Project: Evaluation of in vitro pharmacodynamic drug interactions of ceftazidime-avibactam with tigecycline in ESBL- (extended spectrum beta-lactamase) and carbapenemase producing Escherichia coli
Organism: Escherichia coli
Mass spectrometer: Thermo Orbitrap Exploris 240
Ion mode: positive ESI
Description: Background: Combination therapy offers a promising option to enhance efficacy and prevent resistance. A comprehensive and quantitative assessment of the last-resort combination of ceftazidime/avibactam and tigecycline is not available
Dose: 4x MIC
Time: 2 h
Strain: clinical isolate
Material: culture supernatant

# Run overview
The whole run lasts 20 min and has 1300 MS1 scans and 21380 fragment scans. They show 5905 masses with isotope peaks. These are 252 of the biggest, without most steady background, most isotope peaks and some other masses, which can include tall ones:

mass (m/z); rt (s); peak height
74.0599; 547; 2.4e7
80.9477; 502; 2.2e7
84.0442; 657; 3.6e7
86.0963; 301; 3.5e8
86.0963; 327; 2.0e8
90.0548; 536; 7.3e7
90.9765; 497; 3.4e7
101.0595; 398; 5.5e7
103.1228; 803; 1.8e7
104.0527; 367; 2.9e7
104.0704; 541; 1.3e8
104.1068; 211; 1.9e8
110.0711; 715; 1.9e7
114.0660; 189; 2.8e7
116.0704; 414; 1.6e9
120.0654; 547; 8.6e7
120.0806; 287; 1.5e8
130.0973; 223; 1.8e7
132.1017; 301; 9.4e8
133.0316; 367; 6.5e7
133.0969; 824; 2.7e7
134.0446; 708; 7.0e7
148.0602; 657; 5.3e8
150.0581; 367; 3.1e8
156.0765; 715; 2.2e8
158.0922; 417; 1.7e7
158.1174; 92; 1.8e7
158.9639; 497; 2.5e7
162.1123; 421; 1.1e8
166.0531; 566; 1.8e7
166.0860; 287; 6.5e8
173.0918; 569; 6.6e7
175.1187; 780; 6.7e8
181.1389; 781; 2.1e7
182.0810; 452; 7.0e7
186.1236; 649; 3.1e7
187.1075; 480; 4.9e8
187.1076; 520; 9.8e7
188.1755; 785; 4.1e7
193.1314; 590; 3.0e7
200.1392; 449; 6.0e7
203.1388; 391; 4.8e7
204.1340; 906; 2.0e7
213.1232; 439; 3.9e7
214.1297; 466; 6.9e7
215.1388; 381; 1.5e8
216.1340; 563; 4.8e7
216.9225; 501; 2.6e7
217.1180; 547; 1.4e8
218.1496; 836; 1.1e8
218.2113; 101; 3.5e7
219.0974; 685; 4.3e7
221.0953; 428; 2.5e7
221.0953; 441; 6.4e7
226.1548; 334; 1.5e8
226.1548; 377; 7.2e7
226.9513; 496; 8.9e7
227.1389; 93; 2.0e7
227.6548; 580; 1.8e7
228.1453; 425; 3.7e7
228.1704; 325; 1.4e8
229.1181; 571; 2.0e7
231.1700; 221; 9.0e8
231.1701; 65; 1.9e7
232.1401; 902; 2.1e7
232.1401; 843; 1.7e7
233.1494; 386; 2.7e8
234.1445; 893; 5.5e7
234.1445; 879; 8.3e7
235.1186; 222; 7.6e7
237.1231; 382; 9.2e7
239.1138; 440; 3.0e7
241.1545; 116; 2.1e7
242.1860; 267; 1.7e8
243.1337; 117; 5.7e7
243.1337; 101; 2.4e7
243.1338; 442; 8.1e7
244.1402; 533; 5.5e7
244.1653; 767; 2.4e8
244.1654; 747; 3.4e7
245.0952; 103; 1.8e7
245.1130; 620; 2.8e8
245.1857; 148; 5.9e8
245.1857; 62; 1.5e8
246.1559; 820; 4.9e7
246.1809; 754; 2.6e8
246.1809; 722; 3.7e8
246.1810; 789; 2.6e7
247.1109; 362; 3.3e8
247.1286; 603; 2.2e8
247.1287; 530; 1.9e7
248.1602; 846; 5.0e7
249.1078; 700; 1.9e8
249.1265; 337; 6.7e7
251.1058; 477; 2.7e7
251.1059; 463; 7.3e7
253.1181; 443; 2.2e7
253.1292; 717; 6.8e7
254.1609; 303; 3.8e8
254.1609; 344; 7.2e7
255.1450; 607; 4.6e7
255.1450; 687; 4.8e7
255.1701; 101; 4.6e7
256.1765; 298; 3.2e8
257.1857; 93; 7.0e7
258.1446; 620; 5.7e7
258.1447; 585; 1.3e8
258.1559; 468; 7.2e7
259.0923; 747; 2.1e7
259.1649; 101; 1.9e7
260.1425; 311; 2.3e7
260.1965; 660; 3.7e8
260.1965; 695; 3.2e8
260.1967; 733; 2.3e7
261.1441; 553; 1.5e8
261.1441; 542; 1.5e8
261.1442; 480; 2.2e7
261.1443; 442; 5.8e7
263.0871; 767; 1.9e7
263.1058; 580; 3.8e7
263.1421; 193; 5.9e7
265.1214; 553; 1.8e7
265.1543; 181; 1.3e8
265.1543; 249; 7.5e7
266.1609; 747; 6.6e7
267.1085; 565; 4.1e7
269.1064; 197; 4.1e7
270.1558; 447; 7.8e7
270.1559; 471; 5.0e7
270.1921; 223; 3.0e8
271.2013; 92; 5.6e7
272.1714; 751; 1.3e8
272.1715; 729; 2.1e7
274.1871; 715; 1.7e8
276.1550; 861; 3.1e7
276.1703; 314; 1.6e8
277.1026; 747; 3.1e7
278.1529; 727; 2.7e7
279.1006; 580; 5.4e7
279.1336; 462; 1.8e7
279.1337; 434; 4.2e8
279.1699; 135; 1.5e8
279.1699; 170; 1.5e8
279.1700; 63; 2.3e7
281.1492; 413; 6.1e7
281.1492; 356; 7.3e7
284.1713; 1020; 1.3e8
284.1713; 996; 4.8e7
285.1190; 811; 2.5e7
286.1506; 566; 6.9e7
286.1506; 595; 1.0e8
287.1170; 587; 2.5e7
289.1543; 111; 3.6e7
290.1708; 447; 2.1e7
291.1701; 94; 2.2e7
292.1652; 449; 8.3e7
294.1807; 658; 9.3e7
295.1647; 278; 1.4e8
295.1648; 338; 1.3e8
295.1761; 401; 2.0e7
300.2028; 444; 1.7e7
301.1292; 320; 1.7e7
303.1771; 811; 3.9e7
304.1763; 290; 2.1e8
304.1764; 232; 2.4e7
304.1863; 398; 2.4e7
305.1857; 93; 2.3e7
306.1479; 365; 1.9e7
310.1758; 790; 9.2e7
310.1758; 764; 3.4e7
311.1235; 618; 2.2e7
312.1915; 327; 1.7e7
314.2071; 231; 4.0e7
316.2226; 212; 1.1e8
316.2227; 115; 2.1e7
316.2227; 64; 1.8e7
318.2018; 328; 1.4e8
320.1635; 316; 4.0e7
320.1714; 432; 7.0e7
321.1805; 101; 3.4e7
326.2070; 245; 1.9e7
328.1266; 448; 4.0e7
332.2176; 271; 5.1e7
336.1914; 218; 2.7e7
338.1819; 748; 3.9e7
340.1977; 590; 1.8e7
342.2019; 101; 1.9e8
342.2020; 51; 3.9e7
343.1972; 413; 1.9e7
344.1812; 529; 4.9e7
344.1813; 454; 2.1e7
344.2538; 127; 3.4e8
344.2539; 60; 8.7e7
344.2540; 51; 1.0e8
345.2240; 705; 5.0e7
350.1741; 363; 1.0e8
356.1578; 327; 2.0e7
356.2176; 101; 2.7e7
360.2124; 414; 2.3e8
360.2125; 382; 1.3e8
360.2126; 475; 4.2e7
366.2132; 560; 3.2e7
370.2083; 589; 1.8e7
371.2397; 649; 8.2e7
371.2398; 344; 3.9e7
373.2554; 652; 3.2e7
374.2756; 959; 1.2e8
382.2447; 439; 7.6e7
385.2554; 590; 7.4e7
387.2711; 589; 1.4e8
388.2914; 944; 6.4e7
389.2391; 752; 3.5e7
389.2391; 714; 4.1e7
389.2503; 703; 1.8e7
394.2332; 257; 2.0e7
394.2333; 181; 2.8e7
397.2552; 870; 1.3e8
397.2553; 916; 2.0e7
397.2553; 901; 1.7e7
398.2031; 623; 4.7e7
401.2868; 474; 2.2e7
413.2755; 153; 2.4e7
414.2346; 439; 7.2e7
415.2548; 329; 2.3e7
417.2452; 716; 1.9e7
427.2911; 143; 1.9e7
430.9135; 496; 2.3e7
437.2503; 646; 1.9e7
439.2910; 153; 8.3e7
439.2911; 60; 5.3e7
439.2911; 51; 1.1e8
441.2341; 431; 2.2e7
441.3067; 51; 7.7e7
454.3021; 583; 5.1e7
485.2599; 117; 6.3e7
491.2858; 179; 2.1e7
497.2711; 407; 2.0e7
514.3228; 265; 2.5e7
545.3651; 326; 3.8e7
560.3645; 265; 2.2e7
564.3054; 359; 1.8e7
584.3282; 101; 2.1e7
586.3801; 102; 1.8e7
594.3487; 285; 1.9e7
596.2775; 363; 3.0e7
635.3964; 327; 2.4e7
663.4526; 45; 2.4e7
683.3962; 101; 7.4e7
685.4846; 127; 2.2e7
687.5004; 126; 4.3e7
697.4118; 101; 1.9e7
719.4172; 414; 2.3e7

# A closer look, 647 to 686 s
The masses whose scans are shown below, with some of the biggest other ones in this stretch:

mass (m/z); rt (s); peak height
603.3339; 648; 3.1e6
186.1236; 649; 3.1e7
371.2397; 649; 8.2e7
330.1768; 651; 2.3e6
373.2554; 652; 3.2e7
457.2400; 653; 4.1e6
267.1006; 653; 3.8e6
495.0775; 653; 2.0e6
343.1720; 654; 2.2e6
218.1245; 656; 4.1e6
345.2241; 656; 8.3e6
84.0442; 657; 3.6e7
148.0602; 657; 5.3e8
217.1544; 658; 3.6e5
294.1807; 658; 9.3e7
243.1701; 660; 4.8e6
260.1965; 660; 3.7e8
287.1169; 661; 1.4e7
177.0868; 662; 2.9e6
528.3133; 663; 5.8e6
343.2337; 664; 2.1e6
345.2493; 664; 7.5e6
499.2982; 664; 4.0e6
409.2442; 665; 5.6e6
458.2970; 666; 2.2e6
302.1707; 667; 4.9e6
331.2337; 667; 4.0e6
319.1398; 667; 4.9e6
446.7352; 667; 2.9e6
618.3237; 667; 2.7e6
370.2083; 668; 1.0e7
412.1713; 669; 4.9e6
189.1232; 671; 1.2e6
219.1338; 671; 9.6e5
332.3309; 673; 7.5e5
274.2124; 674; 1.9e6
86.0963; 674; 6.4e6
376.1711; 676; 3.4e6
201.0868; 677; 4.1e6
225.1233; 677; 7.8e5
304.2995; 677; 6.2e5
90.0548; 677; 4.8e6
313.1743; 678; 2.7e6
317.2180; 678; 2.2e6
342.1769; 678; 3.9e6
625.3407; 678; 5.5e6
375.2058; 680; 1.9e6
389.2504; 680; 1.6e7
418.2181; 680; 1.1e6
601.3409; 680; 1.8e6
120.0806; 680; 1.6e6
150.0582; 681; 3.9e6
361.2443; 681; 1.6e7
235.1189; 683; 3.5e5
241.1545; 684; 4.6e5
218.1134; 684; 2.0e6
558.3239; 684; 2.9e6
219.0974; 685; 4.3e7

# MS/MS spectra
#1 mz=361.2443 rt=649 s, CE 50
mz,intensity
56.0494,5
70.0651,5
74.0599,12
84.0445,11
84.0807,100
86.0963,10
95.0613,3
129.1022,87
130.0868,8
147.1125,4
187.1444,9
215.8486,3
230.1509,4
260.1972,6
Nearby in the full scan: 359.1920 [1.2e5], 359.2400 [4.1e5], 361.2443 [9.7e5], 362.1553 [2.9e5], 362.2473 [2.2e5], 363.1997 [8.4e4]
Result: Ion C16H33N4O5+, likely [M+H]+ of C16H32N4O5; structure open. Confidence 1.00.
Annotated peaks:
- 56.0494 = C3H6N+
- 70.0651 = C4H8N+
- 74.0599 = C3H8NO+
- 84.0445 = C4H6NO+
- 84.0807 = C5H10N+
- 86.0963 = C5H12N+
- 129.1022 = C6H13N2O+
- 130.0868 = C6H12NO2+
- 187.1444 = C9H19N2O2+
- 260.1972 = C12H26N3O3+
Possible structures for C16H32N4O5 [M+H]+ (probability):
- Thr-Lys-Leu, CC(C)CC(NC(=O)C(CCCCN)NC(=O)C(N)C(C)O)C(=O)O, p=0.27
- Thr-Lys-Ile, CCC(C)C(NC(=O)C(CCCCN)NC(=O)C(N)C(C)O)C(=O)O, p=0.05
- something else, p=0.68

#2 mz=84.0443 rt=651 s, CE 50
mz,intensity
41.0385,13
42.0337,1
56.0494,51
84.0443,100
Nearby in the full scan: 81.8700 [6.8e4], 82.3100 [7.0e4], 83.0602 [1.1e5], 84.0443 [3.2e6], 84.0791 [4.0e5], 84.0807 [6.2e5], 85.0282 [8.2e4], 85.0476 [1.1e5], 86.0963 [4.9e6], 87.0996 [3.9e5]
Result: The ion is C4H6NO+. May be an in-source fragment. Confidence 1.00.
Annotated peaks:
- 41.0385 = C3H5+ loss of HNCO
- 56.0494 = C3H6N+ loss of CO
- 84.0443 = precursor

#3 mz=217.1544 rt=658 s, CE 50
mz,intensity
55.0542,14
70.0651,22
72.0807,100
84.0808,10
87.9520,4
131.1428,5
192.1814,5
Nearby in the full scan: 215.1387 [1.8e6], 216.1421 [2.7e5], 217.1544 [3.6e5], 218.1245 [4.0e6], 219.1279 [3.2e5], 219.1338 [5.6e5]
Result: Ion C10H21N2O3+, likely [M+H]+ of C10H20N2O3; structure open. Confidence 0.87.
Annotated peaks:
- 55.0542 = C4H7+
- 70.0651 = C4H8N+
- 72.0807 = C4H10N+
- 84.0808 = C5H10N+
- 131.1428 = C8H19O+ loss of C2H2N2O2
Possible structures for C10H20N2O3 [M+H]+ (probability):
- Valylvaline, CC(C)C(N)C(=O)NC(C(=O)O)C(C)C, p=0.13
- something else, p=0.87

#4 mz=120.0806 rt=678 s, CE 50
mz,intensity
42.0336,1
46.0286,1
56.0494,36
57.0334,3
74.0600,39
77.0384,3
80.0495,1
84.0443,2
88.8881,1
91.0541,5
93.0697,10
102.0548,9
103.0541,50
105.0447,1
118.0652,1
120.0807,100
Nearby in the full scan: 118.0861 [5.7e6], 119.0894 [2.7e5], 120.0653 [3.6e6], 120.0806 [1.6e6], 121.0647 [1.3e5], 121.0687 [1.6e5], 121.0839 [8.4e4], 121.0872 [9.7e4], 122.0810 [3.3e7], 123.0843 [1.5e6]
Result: The ion is C8H10N+. May be an in-source fragment. Confidence 1.00.
Annotated peaks:
- 56.0494 = C3H6N+ loss of C5H4
- 77.0384 = C6H5+ loss of C2H5N
- 91.0541 = C7H7+ loss of CH3N
- 93.0697 = C7H9+ loss of HCN
- 103.0541 = C8H7+ loss of NH3
- 120.0807 = precursor

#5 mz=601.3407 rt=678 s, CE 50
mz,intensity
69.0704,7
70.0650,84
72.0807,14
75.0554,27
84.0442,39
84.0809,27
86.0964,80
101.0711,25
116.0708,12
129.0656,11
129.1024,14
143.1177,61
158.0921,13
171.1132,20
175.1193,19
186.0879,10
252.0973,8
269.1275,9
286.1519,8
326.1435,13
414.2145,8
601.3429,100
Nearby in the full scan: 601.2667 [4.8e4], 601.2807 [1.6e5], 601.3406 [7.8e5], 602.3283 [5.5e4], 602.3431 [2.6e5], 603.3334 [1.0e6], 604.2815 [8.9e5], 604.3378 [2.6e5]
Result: Ion C24H45N10O8+, likely [M+H]+ of C24H44N10O8; structure open. Confidence 0.97.
Annotated peaks:
- 69.0704 = C5H9+
- 70.0650 = C4H8N+
- 72.0807 = C4H10N+
- 75.0554 = C2H7N2O+
- 84.0442 = C4H6NO+
- 84.0809 = C5H10N+
- 86.0964 = C5H12N+
- 101.0711 = C4H9N2O+
- 116.0708 = C5H10NO2+
- 129.0656 = C5H9N2O2+
- 129.1024 = C6H13N2O+
- 143.1177 = C7H15N2O+
- 158.0921 = C6H12N3O2+
- 171.1132 = C8H15N2O2+
- 175.1193 = C6H15N4O2+
- 186.0879 = C7H12N3O3+
- 252.0973 = C11H14N3O4+
- 269.1275 = C16H17N2O2+
- 286.1519 = C12H16N9+
- 601.3429 = precursor

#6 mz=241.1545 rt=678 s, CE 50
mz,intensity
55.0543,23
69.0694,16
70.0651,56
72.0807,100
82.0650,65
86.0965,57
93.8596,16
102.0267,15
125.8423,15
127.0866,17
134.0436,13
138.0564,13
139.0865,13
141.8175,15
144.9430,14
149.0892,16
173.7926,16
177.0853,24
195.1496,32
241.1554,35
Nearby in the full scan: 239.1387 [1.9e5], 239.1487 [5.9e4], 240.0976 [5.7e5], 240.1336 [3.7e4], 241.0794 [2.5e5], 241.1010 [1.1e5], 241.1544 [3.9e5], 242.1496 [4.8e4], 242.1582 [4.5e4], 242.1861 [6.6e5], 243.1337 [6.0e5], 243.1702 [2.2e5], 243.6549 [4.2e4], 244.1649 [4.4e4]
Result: The ion is C12H21N2O3+. Confidence 1.00. Likely class: Carboxylic acids and derivatives.
Annotated peaks:
- 55.0543 = C4H7+
- 69.0694 = C5H9+
- 70.0651 = C4H8N+
- 72.0807 = C4H10N+
- 82.0650 = C5H8N+
- 86.0965 = C5H12N+
- 127.0866 = C6H11N2O+
- 139.0865 = C7H11N2O+
- 195.1496 = C11H19N2O+ loss of CH2O2
- 241.1554 = precursor

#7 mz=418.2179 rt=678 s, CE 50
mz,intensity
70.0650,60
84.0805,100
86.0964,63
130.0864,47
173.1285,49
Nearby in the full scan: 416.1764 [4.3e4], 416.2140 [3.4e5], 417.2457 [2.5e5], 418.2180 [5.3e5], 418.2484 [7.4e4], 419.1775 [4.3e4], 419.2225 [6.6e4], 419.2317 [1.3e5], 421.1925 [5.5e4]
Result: Formula C18H31N3O8 ([M+H]+), rings plus double bonds: 5. No structure assigned.
Annotated peaks:
- 70.0650 = C4H8N+
- 84.0805 = C5H10N+
- 86.0964 = C5H12N+
- 130.0864 = C6H12NO2+
- 173.1285 = C8H17N2O2+

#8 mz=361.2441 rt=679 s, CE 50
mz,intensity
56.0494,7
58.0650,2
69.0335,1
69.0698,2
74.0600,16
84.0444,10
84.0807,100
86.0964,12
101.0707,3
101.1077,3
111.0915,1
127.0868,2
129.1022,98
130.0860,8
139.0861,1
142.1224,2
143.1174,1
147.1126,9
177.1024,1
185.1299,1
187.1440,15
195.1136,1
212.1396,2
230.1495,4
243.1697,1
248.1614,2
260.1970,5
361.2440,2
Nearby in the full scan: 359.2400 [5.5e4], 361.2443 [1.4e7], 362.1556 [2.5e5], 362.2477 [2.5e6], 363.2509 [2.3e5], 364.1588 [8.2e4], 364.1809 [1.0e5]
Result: Ion C16H33N4O5+, likely [M+H]+ of C16H32N4O5; structure open. Confidence 1.00.
Annotated peaks:
- 56.0494 = C3H6N+
- 74.0600 = C3H8NO+
- 84.0444 = C4H6NO+
- 84.0807 = C5H10N+
- 86.0964 = C5H12N+
- 129.1022 = C6H13N2O+
- 130.0860 = C6H12NO2+
- 147.1126 = C6H15N2O2+
- 187.1440 = C9H19N2O2+
- 230.1495 = C10H20N3O3+
- 260.1970 = C12H26N3O3+
- 361.2440 = precursor
Possible structures for C16H32N4O5 [M+H]+ (probability):
- Thr-Lys-Leu, CC(C)CC(NC(=O)C(CCCCN)NC(=O)C(N)C(C)O)C(=O)O, p=0.27
- Thr-Lys-Ile, CCC(C)C(NC(=O)C(CCCCN)NC(=O)C(N)C(C)O)C(=O)O, p=0.05
- something else, p=0.68

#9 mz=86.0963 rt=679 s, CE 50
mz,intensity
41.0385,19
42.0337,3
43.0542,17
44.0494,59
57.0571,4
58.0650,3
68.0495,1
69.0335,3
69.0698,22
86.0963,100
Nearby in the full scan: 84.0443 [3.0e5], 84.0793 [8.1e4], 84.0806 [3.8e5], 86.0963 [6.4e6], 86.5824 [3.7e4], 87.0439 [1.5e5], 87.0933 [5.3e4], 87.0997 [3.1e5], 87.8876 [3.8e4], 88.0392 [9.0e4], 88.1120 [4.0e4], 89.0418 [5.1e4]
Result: The ion is C5H12N+. May be an in-source fragment. Confidence 1.00.
Annotated peaks:
- 41.0385 = C3H5+ loss of C2H7N
- 42.0337 = C2H4N+ loss of C3H8
- 43.0542 = C3H7+ loss of C2H5N
- 44.0494 = C2H6N+ loss of C3H6
- 58.0650 = C3H8N+ loss of C2H4
- 69.0698 = C5H9+ loss of NH3
- 86.0963 = precursor

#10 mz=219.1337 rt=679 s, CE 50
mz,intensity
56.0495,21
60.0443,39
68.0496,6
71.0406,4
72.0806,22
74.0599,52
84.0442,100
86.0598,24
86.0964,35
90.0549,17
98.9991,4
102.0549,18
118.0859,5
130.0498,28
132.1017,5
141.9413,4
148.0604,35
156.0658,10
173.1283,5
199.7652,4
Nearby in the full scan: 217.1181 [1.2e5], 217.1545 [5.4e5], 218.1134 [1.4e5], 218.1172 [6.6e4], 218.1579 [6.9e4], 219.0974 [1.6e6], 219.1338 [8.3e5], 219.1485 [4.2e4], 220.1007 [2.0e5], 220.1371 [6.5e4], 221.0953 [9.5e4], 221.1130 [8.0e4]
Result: Ion C9H19N2O4+, likely [M+H]+ of C9H18N2O4; structure open. Confidence 0.96.
Annotated peaks:
- 56.0495 = C3H6N+
- 60.0443 = C2H6NO+
- 68.0496 = C4H6N+
- 72.0806 = C4H10N+
- 74.0599 = C3H8NO+
- 84.0442 = C4H6NO+
- 86.0598 = C4H8NO+
- 86.0964 = C5H12N+
- 90.0549 = C3H8NO2+
- 102.0549 = C4H8NO2+
- 118.0859 = C5H12NO2+
- 130.0498 = C5H8NO3+ loss of C4H11NO
- 132.1017 = C6H14NO2+ loss of C3H5NO2
- 148.0604 = C5H10NO4+ loss of C4H9N
- 156.0658 = C7H10NO3+
- 173.1283 = C8H17N2O2+ loss of CH2O2

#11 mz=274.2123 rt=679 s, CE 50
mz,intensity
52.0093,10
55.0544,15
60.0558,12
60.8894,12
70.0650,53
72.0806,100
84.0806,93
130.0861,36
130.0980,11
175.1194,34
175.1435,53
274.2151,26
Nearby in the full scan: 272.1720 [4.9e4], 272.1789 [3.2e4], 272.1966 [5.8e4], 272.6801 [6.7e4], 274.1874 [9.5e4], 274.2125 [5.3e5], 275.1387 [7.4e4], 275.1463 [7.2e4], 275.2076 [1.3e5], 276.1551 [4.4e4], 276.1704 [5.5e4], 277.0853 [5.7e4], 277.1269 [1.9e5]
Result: Ion C13H28N3O3+, likely [M+H]+ of C13H27N3O3; structure open. Confidence 0.96.
Annotated peaks:
- 55.0544 = C4H7+
- 70.0650 = C4H8N+
- 72.0806 = C4H10N+
- 84.0806 = C5H10N+
- 130.0861 = C6H12NO2+
- 130.0980 = C5H12N3O+
- 175.1435 = C8H19N2O2+ loss of C5H9NO
- 274.2151 = precursor
Possible structures for C13H27N3O3 [M+H]+ (probability):
- CC(C)C(N)C(=O)NC(CCCCN(C)C)C(=O)O (in silico), p=0.19
- something else, p=0.81

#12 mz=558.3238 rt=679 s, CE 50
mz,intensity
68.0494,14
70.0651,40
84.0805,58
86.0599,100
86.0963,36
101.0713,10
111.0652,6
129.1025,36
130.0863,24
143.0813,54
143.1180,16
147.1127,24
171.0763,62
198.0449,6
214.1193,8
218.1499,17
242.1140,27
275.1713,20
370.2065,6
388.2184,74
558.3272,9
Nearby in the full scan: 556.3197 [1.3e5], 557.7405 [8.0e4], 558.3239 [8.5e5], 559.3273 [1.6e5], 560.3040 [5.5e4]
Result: Ion C24H44N7O8+, likely [M+H]+ of C24H43N7O8; structure open. Confidence 0.98. Likely class: Carboxylic acids and derivatives.
Annotated peaks:
- 68.0494 = C4H6N+
- 70.0651 = C4H8N+
- 84.0805 = C5H10N+
- 86.0599 = C4H8NO+
- 86.0963 = C5H12N+
- 101.0713 = C4H9N2O+
- 129.1025 = C6H13N2O+
- 130.0863 = C6H12NO2+
- 143.0813 = C6H11N2O2+
- 143.1180 = C7H15N2O+
- 147.1127 = C6H15N2O2+
- 171.0763 = C7H11N2O3+
- 214.1193 = C9H16N3O3+
- 218.1499 = C9H20N3O3+
- 275.1713 = C11H23N4O4+
- 388.2184 = C16H30N5O6+
- 558.3272 = precursor

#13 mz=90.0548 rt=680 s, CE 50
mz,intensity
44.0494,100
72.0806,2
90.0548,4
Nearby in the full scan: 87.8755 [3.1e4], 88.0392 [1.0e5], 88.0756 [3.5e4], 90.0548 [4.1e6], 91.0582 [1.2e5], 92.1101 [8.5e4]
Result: Ion C3H8NO2+, likely [M+H]+ of C3H7NO2; structure open. Confidence 0.99.
Annotated peaks:
- 44.0494 = C2H6N+ loss of CH2O2
- 90.0548 = precursor
Possible structures for C3H7NO2 [M+H]+ (probability):
- Alanine, CC(N)C(=O)O, p=0.26
- Sarcosine, CNCC(=O)O, p=0.13
- something else, p=0.61

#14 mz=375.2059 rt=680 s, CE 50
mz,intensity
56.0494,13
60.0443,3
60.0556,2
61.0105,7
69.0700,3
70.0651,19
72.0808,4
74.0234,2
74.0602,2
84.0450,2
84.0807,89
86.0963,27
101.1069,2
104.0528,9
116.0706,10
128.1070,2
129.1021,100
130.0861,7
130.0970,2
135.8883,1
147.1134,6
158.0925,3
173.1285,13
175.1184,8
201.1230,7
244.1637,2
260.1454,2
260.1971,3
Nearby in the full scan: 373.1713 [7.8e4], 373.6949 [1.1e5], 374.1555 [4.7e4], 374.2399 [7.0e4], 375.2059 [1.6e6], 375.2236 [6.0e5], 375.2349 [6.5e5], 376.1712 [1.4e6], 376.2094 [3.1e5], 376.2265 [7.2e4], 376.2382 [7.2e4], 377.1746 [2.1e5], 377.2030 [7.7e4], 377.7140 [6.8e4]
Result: Ion C16H31N4O4S+, likely [M+H]+ of C16H30N4O4S; structure open. Confidence 0.99.
Annotated peaks:
- 56.0494 = C3H6N+
- 61.0105 = C2H5S+
- 70.0651 = C4H8N+
- 72.0808 = C4H10N+
- 84.0807 = C5H10N+
- 86.0963 = C5H12N+
- 104.0528 = C4H10NS+
- 116.0706 = C5H10NO2+
- 129.1021 = C6H13N2O+
- 130.0861 = C6H12NO2+
- 147.1134 = C6H15N2O2+
- 173.1285 = C8H17N2O2+
- 175.1184 = C6H15N4O2+
- 201.1230 = C9H17N2O3+
Possible structures for C16H30N4O4S [M+H]+ (probability):
- Met-Lys-Pro, CSCCC(N)C(=O)NC(CCCCN)C(=O)N1CCCC1C(=O)O, p=0.43
- something else, p=0.57

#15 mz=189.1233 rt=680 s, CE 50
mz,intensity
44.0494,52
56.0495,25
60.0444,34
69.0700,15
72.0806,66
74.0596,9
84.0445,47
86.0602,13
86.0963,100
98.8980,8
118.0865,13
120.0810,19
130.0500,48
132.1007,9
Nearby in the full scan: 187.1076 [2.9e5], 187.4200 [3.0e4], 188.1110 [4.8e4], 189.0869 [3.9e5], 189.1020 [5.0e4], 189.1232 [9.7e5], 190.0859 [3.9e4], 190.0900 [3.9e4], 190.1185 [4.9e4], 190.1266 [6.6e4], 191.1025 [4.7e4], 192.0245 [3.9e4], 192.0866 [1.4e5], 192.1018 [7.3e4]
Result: The ion is C8H17N2O3+. Confidence 1.00. Likely class: Carboxylic acids and derivatives. May be an in-source fragment.
Annotated peaks:
- 44.0494 = C2H6N+
- 56.0495 = C3H6N+
- 60.0444 = C2H6NO+
- 69.0700 = C5H9+
- 72.0806 = C4H10N+
- 74.0596 = C3H8NO+
- 84.0445 = C4H6NO+
- 86.0602 = C4H8NO+
- 86.0963 = C5H12N+
- 118.0865 = C5H12NO2+ loss of C3H5NO
- 130.0500 = C5H8NO3+ loss of C3H9N

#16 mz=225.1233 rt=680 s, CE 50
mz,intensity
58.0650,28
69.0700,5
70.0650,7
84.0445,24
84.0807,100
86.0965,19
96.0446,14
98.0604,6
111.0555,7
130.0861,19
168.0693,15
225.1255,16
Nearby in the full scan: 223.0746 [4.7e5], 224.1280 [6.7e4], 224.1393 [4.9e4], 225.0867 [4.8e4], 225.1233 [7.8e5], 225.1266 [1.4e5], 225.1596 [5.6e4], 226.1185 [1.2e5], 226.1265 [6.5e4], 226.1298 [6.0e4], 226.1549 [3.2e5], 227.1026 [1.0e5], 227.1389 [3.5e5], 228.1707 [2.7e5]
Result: The ion is C11H17N2O3+. May be an in-source fragment. Confidence 0.99.
Annotated peaks:
- 58.0650 = C3H8N+
- 69.0700 = C5H9+
- 70.0650 = C4H8N+
- 84.0445 = C4H6NO+
- 84.0807 = C5H10N+
- 86.0965 = C5H12N+
- 96.0446 = C5H6NO+
- 98.0604 = C5H8NO+
- 111.0555 = C5H7N2O+
- 130.0861 = C6H12NO2+ loss of C5H5NO
- 225.1255 = precursor

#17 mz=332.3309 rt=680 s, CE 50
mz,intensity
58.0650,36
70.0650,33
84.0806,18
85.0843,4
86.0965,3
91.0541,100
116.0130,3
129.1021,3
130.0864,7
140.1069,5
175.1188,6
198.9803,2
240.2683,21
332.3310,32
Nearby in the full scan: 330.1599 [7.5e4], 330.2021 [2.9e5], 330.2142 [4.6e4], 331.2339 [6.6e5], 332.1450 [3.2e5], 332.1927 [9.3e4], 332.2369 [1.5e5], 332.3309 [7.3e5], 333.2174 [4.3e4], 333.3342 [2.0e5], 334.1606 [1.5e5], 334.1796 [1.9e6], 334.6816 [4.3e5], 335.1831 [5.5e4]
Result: The ion is C23H42N+. Confidence 1.00.
Annotated peaks:
- 58.0650 = C3H8N+
- 70.0650 = C4H8N+
- 84.0806 = C5H10N+
- 91.0541 = C7H7+
- 240.2683 = C16H34N+ loss of C7H8
- 332.3310 = precursor

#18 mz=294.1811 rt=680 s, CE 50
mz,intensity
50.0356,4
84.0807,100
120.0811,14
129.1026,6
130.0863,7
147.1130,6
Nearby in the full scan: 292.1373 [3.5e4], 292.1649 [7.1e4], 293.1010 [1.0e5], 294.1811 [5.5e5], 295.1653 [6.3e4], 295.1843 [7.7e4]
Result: Ion C15H24N3O3+, likely [M+H]+ of C15H23N3O3; structure open. Confidence 0.99.
Annotated peaks:
- 84.0807 = C5H10N+
- 120.0811 = C8H10N+
- 129.1026 = C6H13N2O+
- 130.0863 = C6H12NO2+
- 147.1130 = C6H15N2O2+
Possible structures for C15H23N3O3 [M+H]+ (probability):
- Lysylphenylalanine, NCCCCC(N)C(=O)NC(Cc1ccccc1)C(=O)O, p=0.53
- phenylalanyllysine, NCCCCC(NC(=O)C(N)Cc1ccccc1)C(=O)O, p=0.06
- something else, p=0.41

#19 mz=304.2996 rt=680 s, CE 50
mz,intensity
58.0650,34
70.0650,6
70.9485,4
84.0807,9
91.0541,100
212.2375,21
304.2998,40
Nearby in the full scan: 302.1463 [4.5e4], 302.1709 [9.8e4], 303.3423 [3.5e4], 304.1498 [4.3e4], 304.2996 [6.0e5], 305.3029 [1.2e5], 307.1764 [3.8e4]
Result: The ion is C21H38N+. Confidence 1.00.
Annotated peaks:
- 58.0650 = C3H8N+
- 70.0650 = C4H8N+
- 84.0807 = C5H10N+
- 91.0541 = C7H7+
- 212.2375 = C14H30N+ loss of C7H8
- 304.2998 = precursor

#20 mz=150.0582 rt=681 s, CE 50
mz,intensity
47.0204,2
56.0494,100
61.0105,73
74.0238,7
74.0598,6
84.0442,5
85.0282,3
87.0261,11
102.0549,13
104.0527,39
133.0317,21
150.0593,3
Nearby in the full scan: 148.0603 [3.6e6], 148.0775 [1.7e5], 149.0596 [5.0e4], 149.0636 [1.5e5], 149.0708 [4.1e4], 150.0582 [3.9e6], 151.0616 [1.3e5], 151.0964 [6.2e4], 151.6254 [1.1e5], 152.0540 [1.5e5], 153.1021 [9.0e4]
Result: [M+H]+, C5H11NO2S, CSCCC(N)C(=O)O, Methionine [level 2].
Annotated peaks:
- 56.0494 = C3H6N+ loss of C2H6O2S
- 61.0105 = C2H5S+ loss of C3H7NO2
- 74.0238 = C2H4NO2+ loss of C3H8S
- 74.0598 = C3H8NO+ loss of C2H4OS
- 84.0442 = C4H6NO+
- 85.0282 = C4H5O2+
- 87.0261 = C4H7S+ loss of CH5NO2
- 102.0549 = C4H8NO2+ loss of CH4S
- 104.0527 = C4H10NS+ loss of CH2O2
- 133.0317 = C5H9O2S+ loss of NH3
- 150.0593 = precursor

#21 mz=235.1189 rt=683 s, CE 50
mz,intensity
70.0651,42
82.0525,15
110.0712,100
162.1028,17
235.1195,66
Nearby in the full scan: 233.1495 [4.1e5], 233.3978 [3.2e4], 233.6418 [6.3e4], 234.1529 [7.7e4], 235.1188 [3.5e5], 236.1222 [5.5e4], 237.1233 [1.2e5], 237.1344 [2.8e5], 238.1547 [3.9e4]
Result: [M+H]+ of C11H14N4O2, probably Cyclo(his-pro), O=C1C(Cc2cnc[nH]2)N=C(O)C2CCCN12. Confidence 0.86. Likely class: Carboxylic acids and derivatives.
Annotated peaks:
- 70.0651 = C4H8N+ pyrrolinium (proline/pyrrolidine immonium)
- 110.0712 = C5H8N3+ histidine immonium
- 162.1028 = C9H12N3+ loss of C2H3NO2
- 235.1195 = precursor
Possible structures for C11H14N4O2 [M+H]+ (probability):
- Cyclo(his-pro), O=C1C(Cc2cnc[nH]2)N=C(O)C2CCCN12, p=0.86
- something else, p=0.14

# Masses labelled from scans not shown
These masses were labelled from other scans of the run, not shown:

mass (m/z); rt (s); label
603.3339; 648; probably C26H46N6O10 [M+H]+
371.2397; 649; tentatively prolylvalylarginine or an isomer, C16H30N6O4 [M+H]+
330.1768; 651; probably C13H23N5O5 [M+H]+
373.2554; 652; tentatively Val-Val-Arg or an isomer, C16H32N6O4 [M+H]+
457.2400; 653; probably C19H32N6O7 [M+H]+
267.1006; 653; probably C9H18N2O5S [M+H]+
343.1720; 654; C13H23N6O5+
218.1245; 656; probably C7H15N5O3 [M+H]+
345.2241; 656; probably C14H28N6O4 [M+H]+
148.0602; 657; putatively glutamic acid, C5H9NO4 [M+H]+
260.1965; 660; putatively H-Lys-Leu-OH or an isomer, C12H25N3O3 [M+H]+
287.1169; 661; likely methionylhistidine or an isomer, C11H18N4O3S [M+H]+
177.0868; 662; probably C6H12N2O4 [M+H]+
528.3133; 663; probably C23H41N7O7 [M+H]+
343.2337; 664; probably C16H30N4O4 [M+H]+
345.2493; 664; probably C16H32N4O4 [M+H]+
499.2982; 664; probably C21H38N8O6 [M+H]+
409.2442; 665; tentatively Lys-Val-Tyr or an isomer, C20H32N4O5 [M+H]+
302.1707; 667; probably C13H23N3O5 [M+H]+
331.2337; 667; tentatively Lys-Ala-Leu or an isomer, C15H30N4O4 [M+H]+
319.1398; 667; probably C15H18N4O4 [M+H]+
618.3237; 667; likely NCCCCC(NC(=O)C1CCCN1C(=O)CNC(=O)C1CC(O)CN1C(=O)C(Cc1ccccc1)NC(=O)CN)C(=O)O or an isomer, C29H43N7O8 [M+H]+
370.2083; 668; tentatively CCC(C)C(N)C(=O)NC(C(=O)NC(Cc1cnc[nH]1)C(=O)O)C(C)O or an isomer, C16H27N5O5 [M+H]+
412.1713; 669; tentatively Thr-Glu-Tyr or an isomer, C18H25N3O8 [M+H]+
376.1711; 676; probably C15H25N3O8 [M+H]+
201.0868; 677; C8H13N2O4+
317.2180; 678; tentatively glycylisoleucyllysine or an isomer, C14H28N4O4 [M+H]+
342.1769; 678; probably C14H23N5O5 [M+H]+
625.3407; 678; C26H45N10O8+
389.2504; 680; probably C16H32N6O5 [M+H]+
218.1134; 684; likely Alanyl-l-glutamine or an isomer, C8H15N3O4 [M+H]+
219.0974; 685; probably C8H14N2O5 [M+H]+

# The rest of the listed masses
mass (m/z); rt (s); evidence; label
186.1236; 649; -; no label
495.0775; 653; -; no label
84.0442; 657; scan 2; C4H6NO+
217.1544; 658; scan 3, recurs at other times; probably C10H20N2O3 [M+H]+ (perhaps background, or a peak's tail)
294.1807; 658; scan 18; probably C15H23N3O3 [M+H]+
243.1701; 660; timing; probably [M+H-NH3]+ of the molecule that gives 260.1965 (putatively H-Lys-Leu-OH or an isomer)
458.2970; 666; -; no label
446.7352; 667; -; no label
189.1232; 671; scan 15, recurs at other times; C8H17N2O3+ (perhaps background, or a peak's tail)
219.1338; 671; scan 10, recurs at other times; probably C9H18N2O4 [M+H]+ (perhaps background, or a peak's tail)
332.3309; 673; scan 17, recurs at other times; C23H42N+ (perhaps background, or a peak's tail)
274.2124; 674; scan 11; probably C13H27N3O3 [M+H]+
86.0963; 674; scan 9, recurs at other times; C5H12N+ (perhaps background, or a peak's tail)
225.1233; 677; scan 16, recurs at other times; C11H17N2O3+ (perhaps background, or a peak's tail)
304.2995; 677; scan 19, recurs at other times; C21H38N+ (perhaps background, or a peak's tail)
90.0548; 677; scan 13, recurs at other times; probably C3H7NO2 [M+H]+ (perhaps background, or a peak's tail)
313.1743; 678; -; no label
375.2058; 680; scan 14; probably C16H30N4O4S [M+H]+
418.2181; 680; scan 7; probably C18H31N3O8 [M+H]+
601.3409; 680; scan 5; probably C24H44N10O8 [M+H]+
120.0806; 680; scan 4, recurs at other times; C8H10N+ (perhaps background, or a peak's tail)
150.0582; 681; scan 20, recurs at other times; putatively Methionine, C5H11NO2S [M+H]+ (perhaps background, or a peak's tail)
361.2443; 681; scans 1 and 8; probably C16H32N4O5 [M+H]+
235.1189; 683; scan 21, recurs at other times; likely Cyclo(his-pro), C11H14N4O2 [M+H]+ (perhaps background, or a peak's tail)
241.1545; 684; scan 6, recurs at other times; C12H21N2O3+ (perhaps background, or a peak's tail)
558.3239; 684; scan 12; probably C24H43N7O8 [M+H]+

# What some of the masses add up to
- At 660 s, 2 masses probably come from one molecule, putatively H-Lys-Leu-OH or an isomer (C12H25N3O3): 260.1965 [M+H]+ and 243.1701 [M+H-NH3]+.